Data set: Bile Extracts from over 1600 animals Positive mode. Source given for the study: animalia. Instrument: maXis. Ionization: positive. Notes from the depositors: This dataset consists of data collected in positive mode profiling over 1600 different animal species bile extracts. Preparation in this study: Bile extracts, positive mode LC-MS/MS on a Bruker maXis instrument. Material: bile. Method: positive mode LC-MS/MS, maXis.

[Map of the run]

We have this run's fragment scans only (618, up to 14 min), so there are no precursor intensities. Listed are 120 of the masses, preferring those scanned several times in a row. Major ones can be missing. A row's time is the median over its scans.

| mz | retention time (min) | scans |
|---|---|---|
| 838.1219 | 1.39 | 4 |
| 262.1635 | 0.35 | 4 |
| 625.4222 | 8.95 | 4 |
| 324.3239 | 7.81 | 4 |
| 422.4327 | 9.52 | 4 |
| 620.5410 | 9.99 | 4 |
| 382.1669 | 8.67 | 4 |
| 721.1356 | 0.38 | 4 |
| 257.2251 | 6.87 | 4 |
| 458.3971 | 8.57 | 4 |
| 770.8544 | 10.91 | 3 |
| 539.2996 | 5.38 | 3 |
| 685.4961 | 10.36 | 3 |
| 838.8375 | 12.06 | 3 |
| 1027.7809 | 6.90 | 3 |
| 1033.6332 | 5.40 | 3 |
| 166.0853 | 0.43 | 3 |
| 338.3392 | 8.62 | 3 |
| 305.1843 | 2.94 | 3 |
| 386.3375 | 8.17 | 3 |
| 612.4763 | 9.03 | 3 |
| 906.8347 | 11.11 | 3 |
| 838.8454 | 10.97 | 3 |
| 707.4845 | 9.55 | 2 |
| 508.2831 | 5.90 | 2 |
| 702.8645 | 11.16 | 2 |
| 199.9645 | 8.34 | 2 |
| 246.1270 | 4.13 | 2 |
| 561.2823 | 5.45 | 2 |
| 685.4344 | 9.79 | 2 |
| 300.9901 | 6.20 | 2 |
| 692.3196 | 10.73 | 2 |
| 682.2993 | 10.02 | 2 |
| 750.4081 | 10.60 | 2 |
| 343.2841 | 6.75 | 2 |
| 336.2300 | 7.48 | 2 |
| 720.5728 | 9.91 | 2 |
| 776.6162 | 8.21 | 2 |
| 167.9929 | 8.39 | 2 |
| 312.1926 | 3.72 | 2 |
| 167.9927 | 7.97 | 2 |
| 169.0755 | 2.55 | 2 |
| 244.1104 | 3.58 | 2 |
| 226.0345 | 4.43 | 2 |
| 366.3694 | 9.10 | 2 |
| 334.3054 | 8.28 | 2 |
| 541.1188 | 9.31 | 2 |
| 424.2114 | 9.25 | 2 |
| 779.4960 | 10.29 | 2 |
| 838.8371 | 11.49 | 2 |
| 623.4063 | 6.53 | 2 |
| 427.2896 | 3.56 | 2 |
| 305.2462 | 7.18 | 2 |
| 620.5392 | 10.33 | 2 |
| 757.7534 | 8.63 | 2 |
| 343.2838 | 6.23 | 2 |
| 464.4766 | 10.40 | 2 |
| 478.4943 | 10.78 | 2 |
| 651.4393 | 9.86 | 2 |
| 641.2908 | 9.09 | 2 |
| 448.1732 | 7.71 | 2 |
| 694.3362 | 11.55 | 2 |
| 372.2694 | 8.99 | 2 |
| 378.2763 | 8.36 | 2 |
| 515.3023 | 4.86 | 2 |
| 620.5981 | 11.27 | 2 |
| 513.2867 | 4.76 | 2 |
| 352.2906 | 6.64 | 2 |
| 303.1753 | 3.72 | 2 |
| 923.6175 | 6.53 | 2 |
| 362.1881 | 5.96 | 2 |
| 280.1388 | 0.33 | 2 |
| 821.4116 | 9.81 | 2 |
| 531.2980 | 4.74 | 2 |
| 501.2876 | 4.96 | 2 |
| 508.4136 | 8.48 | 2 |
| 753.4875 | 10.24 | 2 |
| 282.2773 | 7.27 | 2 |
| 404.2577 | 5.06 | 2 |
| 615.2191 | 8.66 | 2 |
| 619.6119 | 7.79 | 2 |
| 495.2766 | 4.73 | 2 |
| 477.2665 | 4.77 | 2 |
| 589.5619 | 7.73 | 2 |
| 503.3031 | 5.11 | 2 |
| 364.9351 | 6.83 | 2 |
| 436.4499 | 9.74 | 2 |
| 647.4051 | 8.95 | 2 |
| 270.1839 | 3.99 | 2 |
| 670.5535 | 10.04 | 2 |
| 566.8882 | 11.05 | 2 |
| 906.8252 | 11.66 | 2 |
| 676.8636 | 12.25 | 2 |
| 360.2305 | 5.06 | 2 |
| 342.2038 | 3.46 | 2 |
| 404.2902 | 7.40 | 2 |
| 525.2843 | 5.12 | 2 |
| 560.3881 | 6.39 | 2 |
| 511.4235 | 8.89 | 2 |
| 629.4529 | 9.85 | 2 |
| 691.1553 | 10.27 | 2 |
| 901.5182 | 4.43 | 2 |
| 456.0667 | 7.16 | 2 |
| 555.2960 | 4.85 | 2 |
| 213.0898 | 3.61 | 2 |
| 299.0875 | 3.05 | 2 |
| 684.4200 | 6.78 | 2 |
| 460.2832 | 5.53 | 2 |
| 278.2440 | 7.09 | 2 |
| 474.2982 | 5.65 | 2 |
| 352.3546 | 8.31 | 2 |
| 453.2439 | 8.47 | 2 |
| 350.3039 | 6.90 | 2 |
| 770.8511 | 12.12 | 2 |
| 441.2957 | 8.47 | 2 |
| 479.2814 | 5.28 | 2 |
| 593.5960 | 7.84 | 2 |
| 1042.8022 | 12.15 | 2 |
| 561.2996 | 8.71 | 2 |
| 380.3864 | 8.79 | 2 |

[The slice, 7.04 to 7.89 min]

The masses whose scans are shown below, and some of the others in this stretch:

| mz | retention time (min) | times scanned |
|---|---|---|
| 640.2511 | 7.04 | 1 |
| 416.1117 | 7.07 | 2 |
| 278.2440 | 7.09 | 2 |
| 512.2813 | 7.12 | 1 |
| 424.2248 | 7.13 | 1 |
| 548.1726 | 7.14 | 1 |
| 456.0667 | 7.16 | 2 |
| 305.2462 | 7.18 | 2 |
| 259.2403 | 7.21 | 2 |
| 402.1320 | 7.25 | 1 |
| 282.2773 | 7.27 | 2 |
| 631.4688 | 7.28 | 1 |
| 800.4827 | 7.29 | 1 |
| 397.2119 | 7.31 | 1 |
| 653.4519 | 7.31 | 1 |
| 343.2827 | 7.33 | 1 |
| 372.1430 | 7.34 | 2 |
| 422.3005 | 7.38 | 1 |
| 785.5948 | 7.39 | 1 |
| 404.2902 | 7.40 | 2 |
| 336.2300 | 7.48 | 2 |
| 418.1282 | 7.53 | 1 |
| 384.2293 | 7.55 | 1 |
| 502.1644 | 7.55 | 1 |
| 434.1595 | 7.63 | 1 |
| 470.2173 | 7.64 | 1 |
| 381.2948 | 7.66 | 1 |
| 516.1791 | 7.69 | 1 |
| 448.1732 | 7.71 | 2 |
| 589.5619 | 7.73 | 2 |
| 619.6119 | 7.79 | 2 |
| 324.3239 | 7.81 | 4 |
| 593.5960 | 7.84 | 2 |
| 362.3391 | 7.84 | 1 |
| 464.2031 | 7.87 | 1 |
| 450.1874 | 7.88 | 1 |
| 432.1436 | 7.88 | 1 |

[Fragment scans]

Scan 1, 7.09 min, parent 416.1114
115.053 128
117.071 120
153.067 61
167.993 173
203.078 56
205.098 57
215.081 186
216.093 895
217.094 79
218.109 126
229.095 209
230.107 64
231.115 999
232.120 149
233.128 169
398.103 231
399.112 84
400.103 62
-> Mass differences fit H2O to 398.103. Ranked ion formulas (unconfirmed): C17H23NO9P+ 0.54; C16H22N3O8S+ 0.37. Top candidate: [M+H]+ of C17H22NO9P. If C17H23NO9P+: fragments: 398.103 C17H21NO8P+, 231.115 C11H20O3P+, 215.081 C10H16O3P+, 205.098 C9H18O3P+, 153.067 C5H14O3P+, 117.071 C9H9+, 115.053 C9H7+.

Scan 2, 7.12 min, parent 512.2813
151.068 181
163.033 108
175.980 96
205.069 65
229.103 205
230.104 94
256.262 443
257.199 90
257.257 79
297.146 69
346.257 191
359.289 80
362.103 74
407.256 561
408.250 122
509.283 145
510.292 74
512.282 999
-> Unassigned.

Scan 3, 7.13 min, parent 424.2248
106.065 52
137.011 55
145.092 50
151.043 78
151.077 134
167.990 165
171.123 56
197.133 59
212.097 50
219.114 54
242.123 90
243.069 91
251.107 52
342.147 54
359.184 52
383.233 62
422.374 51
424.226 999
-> Fragments with one fitting formula: 106.065 C7H8N+. Ranked ion formulas (unconfirmed): C21H34N3O4S+ 0.09.

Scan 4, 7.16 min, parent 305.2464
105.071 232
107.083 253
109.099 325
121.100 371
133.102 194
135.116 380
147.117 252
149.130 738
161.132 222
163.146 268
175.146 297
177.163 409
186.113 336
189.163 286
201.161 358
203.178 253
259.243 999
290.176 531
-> Ion formula C20H33O2+; adduct and structure open. Confidence 1.00.
Annotated peaks: 105.071: C8H9+; 121.100: C9H13+; 133.102: C10H13+; 135.116: C10H15+; 147.117: C11H15+; 161.132: C12H17+; 177.163: C13H21+; 189.163: C14H21+; 203.178: C15H23+; 259.243: C19H31+ loss of CH2O2

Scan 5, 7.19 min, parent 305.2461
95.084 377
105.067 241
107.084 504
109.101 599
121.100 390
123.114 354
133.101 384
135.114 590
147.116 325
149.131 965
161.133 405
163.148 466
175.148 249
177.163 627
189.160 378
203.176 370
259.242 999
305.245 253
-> Ion formula C20H33O2+; adduct and structure open. Confidence 1.00.
Annotated peaks: 107.084: C8H11+; 109.101: C8H13+; 121.100: C9H13+; 133.101: C10H13+; 147.116: C11H15+; 161.133: C12H17+; 163.148: C12H19+; 175.148: C13H19+; 177.163: C13H21+; 259.242: C19H31+ loss of CH2O2; 305.245: C20H33O2+ (precursor)

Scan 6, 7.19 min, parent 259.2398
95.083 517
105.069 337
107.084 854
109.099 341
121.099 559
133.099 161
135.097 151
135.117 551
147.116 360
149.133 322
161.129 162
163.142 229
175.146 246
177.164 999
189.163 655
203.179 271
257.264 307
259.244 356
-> Ion formula C19H31+; adduct and structure open. Confidence 1.00.
Annotated peaks: 105.069: C8H9+; 107.084: C8H11+; 121.099: C9H13+; 135.117: C10H15+; 147.116: C11H15+; 149.133: C11H17+; 177.164: C13H21+ loss of C6H10; 189.163: C14H21+ loss of C5H10; 203.179: C15H23+ loss of C4H8; 259.244: C19H31+ (precursor)

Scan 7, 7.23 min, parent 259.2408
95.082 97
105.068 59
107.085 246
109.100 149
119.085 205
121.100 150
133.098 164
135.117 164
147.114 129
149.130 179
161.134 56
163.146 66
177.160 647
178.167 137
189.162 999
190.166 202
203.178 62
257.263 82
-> Ion formula C19H31+; adduct and structure open. This scan alone may not settle the call. Confidence 0.98.
Annotated peaks: 105.068: C8H9+; 107.085: C8H11+; 109.100: C8H13+; 119.085: C9H11+; 121.100: C9H13+; 135.117: C10H15+; 161.134: C12H17+ loss of C7H14; 189.162: C14H21+ loss of C5H10; 203.178: C15H23+ loss of C4H8

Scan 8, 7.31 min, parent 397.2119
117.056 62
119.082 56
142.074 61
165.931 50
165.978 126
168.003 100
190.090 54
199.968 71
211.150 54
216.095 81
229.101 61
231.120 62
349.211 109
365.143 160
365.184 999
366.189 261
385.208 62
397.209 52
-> Best ion formula, uncertain: C23H29N2O4+. Confidence 0.57.
Annotated peaks: 119.082: C4H11N2O2+; 365.184: C22H25N2O3+ loss of CH4O; 397.209: C23H29N2O4+ (precursor)

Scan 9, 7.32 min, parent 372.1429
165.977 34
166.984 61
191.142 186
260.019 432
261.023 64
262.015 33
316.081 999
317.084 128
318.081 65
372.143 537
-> Likely formula C21H25NOS2 ([M+H]+, ion C21H26NOS2+). Confidence 0.92.
Annotated peaks: 191.142: C13H19O+; 260.019: C13H10NOS2+; 316.081: C17H18NOS2+ loss of C4H8; 372.143: C21H26NOS2+ (precursor)
Possible structures for C21H25NOS2 [M+H]+ (probability): 0.19 CC(C)(C)c1cc(Sc2nc3ccccc3s2)cc(C(C)(C)C)c1O (in silico); 0.04 CC(C)(C)c1cc(Sc2nc3ccccc3s2)c(O)c(C(C)(C)C)c1 (in silico); 0.77 not listed

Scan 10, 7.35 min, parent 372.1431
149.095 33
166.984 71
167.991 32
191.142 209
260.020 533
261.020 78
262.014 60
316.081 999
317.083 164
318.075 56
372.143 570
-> Likely formula C21H25NOS2 ([M+H]+, ion C21H26NOS2+). Confidence 0.92.
Annotated peaks: 191.142: C13H19O+; 260.020: C13H10NOS2+; 316.081: C17H18NOS2+ loss of C4H8; 372.143: C21H26NOS2+ (precursor)
Possible structures for C21H25NOS2 [M+H]+ (probability): 0.19 CC(C)(C)c1cc(Sc2nc3ccccc3s2)cc(C(C)(C)C)c1O (in silico); 0.04 CC(C)(C)c1cc(Sc2nc3ccccc3s2)c(O)c(C(C)(C)C)c1 (in silico); 0.77 not listed

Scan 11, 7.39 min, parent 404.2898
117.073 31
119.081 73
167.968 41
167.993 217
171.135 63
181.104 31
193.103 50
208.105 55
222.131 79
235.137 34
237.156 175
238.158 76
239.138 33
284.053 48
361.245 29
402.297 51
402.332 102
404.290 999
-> Ion formula C26H39NNaO+; adduct and structure open. This ion alone may not settle the call.

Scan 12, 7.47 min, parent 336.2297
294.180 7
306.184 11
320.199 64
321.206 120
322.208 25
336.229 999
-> Best ion formula, uncertain: C23H30NO+. Confidence 0.61.
Annotated peaks: 306.184: C21H24NO+ loss of C2H6; 320.199: C22H26NO+ loss of CH4; 336.229: C23H30NO+ (precursor)

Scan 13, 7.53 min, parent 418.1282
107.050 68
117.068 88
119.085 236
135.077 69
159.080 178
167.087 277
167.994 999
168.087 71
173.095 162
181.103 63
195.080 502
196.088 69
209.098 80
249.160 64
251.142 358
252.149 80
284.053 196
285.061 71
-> Fragments with one fitting formula: 119.085 C9H11+. Ranked ion formulas (unconfirmed): C19H25NNaO6S+ 0.09.

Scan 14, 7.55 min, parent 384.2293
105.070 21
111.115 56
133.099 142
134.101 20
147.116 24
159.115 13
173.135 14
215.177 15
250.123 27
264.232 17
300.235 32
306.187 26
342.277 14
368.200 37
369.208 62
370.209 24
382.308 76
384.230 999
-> Fragments with one fitting formula: 105.070 C8H9+.

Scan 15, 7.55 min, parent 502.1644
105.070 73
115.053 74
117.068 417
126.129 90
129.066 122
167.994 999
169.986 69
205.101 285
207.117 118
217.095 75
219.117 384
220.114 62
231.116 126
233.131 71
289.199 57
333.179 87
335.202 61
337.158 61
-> Fragments with one fitting formula: 126.129 C8H16N+, 105.070 C8H9+.

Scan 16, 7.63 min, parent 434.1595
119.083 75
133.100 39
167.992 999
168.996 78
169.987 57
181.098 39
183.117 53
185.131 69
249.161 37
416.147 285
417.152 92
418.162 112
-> Mass differences fit H2O to 416.147. Ranked ion formulas (unconfirmed): C20H29NNaO6S+ 0.20; C17H28N3O8S+ 0.10.

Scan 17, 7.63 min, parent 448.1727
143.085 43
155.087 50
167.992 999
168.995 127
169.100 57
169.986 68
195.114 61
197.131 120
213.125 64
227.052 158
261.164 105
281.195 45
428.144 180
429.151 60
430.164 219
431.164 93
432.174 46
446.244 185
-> Mass differences fit H2O to 430.164. Ranked ion formulas (unconfirmed): C18H30N3O8S+ 0.19.

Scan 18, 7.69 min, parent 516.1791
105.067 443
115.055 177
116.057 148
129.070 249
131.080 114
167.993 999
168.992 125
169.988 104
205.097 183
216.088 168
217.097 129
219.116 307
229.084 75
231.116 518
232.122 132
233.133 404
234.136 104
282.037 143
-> Fragments with one fitting formula: 131.080 C5H11N2O2+, 129.070 C10H9+, 115.055 C9H7+. Ranked ion formulas (unconfirmed): C25H30N3O7S+ 0.09.

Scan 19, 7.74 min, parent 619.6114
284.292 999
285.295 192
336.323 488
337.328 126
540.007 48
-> Ion formula C40H79N2O2+; adduct and structure open. This scan alone may not settle the call. Confidence 0.93.
Annotated peaks: 284.292: C18H38NO+; 336.323: C22H42NO+

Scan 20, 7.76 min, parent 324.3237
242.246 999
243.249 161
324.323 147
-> Likely formula C21H41NO ([M+H]+, ion C21H42NO+). Confidence 0.99.
Annotated peaks: 242.246: C15H32NO+ loss of C6H10; 324.323: C21H42NO+ (precursor)
Possible structures for C21H41NO [M+H]+ (probability): 0.23 CCCCCCCCCCCCCCC(=O)NC1CCCCC1 (in silico); 0.77 not listed

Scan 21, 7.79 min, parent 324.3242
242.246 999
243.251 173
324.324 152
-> Likely formula C21H41NO ([M+H]+, ion C21H42NO+). Confidence 0.99.
Annotated peaks: 242.246: C15H32NO+ loss of C6H10; 324.324: C21H42NO+ (precursor)
Possible structures for C21H41NO [M+H]+ (probability): 0.23 CCCCCCCCCCCCCCC(=O)NC1CCCCC1 (in silico); 0.77 not listed

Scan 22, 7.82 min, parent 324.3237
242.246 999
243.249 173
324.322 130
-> Likely formula C21H41NO ([M+H]+, ion C21H42NO+). Confidence 0.99.
Annotated peaks: 242.246: C15H32NO+ loss of C6H10; 324.322: C21H42NO+ (precursor)
Possible structures for C21H41NO [M+H]+ (probability): 0.23 CCCCCCCCCCCCCCC(=O)NC1CCCCC1 (in silico); 0.77 not listed

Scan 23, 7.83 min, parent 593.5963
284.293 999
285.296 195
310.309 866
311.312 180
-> Ion formula C38H77N2O2+; adduct and structure open. Confidence 0.97.
Annotated peaks: 284.293: C18H38NO+; 310.309: C20H40NO+

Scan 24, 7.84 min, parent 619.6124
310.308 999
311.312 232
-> Ion formula C40H79N2O2+; adduct and structure open. Confidence 0.95.
Annotated peaks: 310.308: C20H40NO+

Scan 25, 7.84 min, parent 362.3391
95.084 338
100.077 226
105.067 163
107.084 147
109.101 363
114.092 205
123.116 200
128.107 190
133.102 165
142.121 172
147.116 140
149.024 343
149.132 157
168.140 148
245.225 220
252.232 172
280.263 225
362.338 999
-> Fragments with one fitting formula: 100.077 C5H10NO+.

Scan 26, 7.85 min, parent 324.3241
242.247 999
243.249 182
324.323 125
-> Likely formula C21H41NO ([M+H]+, ion C21H42NO+). Confidence 0.99.
Annotated peaks: 242.247: C15H32NO+ loss of C6H10; 324.323: C21H42NO+ (precursor)
Possible structures for C21H41NO [M+H]+ (probability): 0.23 CCCCCCCCCCCCCCC(=O)NC1CCCCC1 (in silico); 0.77 not listed

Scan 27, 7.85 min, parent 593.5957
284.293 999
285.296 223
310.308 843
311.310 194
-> Ion formula C38H77N2O2+; adduct and structure open. Confidence 0.97. Likely class: Fatty Acyls.
Annotated peaks: 284.293: C18H38NO+; 310.308: C20H40NO+

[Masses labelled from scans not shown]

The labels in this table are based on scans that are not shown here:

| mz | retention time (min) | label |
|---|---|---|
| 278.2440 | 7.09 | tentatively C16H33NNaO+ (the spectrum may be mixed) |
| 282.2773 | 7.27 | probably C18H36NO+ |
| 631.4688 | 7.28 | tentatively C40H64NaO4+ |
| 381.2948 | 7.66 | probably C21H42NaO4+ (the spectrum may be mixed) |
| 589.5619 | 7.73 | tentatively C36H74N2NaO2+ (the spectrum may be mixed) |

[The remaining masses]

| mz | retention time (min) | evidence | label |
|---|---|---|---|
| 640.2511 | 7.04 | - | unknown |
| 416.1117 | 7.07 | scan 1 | unknown |
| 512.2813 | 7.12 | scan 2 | unknown |
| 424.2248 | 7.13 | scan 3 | unknown |
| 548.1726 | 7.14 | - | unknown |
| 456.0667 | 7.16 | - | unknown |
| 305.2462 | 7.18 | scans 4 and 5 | C20H33O2+ |
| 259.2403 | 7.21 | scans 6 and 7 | C19H31+ |
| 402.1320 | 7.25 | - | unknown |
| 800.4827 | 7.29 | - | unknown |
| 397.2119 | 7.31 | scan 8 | tentatively C23H29N2O4+ |
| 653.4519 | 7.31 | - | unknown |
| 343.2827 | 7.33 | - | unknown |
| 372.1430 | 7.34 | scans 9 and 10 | probably C21H25NOS2 [M+H]+ |
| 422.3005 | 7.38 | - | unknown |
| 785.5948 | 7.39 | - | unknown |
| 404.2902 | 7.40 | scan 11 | probably C26H39NNaO+ |
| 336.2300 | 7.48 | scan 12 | tentatively C23H30NO+ |
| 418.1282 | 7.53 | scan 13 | unknown |
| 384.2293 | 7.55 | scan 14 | unknown |
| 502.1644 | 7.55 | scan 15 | unknown |
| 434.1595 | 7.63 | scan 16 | unknown |
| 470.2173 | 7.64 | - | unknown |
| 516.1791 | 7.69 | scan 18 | unknown |
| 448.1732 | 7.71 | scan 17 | unknown |
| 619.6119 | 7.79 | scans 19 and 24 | probably C40H79N2O2+ |
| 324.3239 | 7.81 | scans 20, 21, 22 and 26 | probably C21H41NO [M+H]+ |
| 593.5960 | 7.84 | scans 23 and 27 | C38H77N2O2+ |
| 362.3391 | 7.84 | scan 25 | unknown |
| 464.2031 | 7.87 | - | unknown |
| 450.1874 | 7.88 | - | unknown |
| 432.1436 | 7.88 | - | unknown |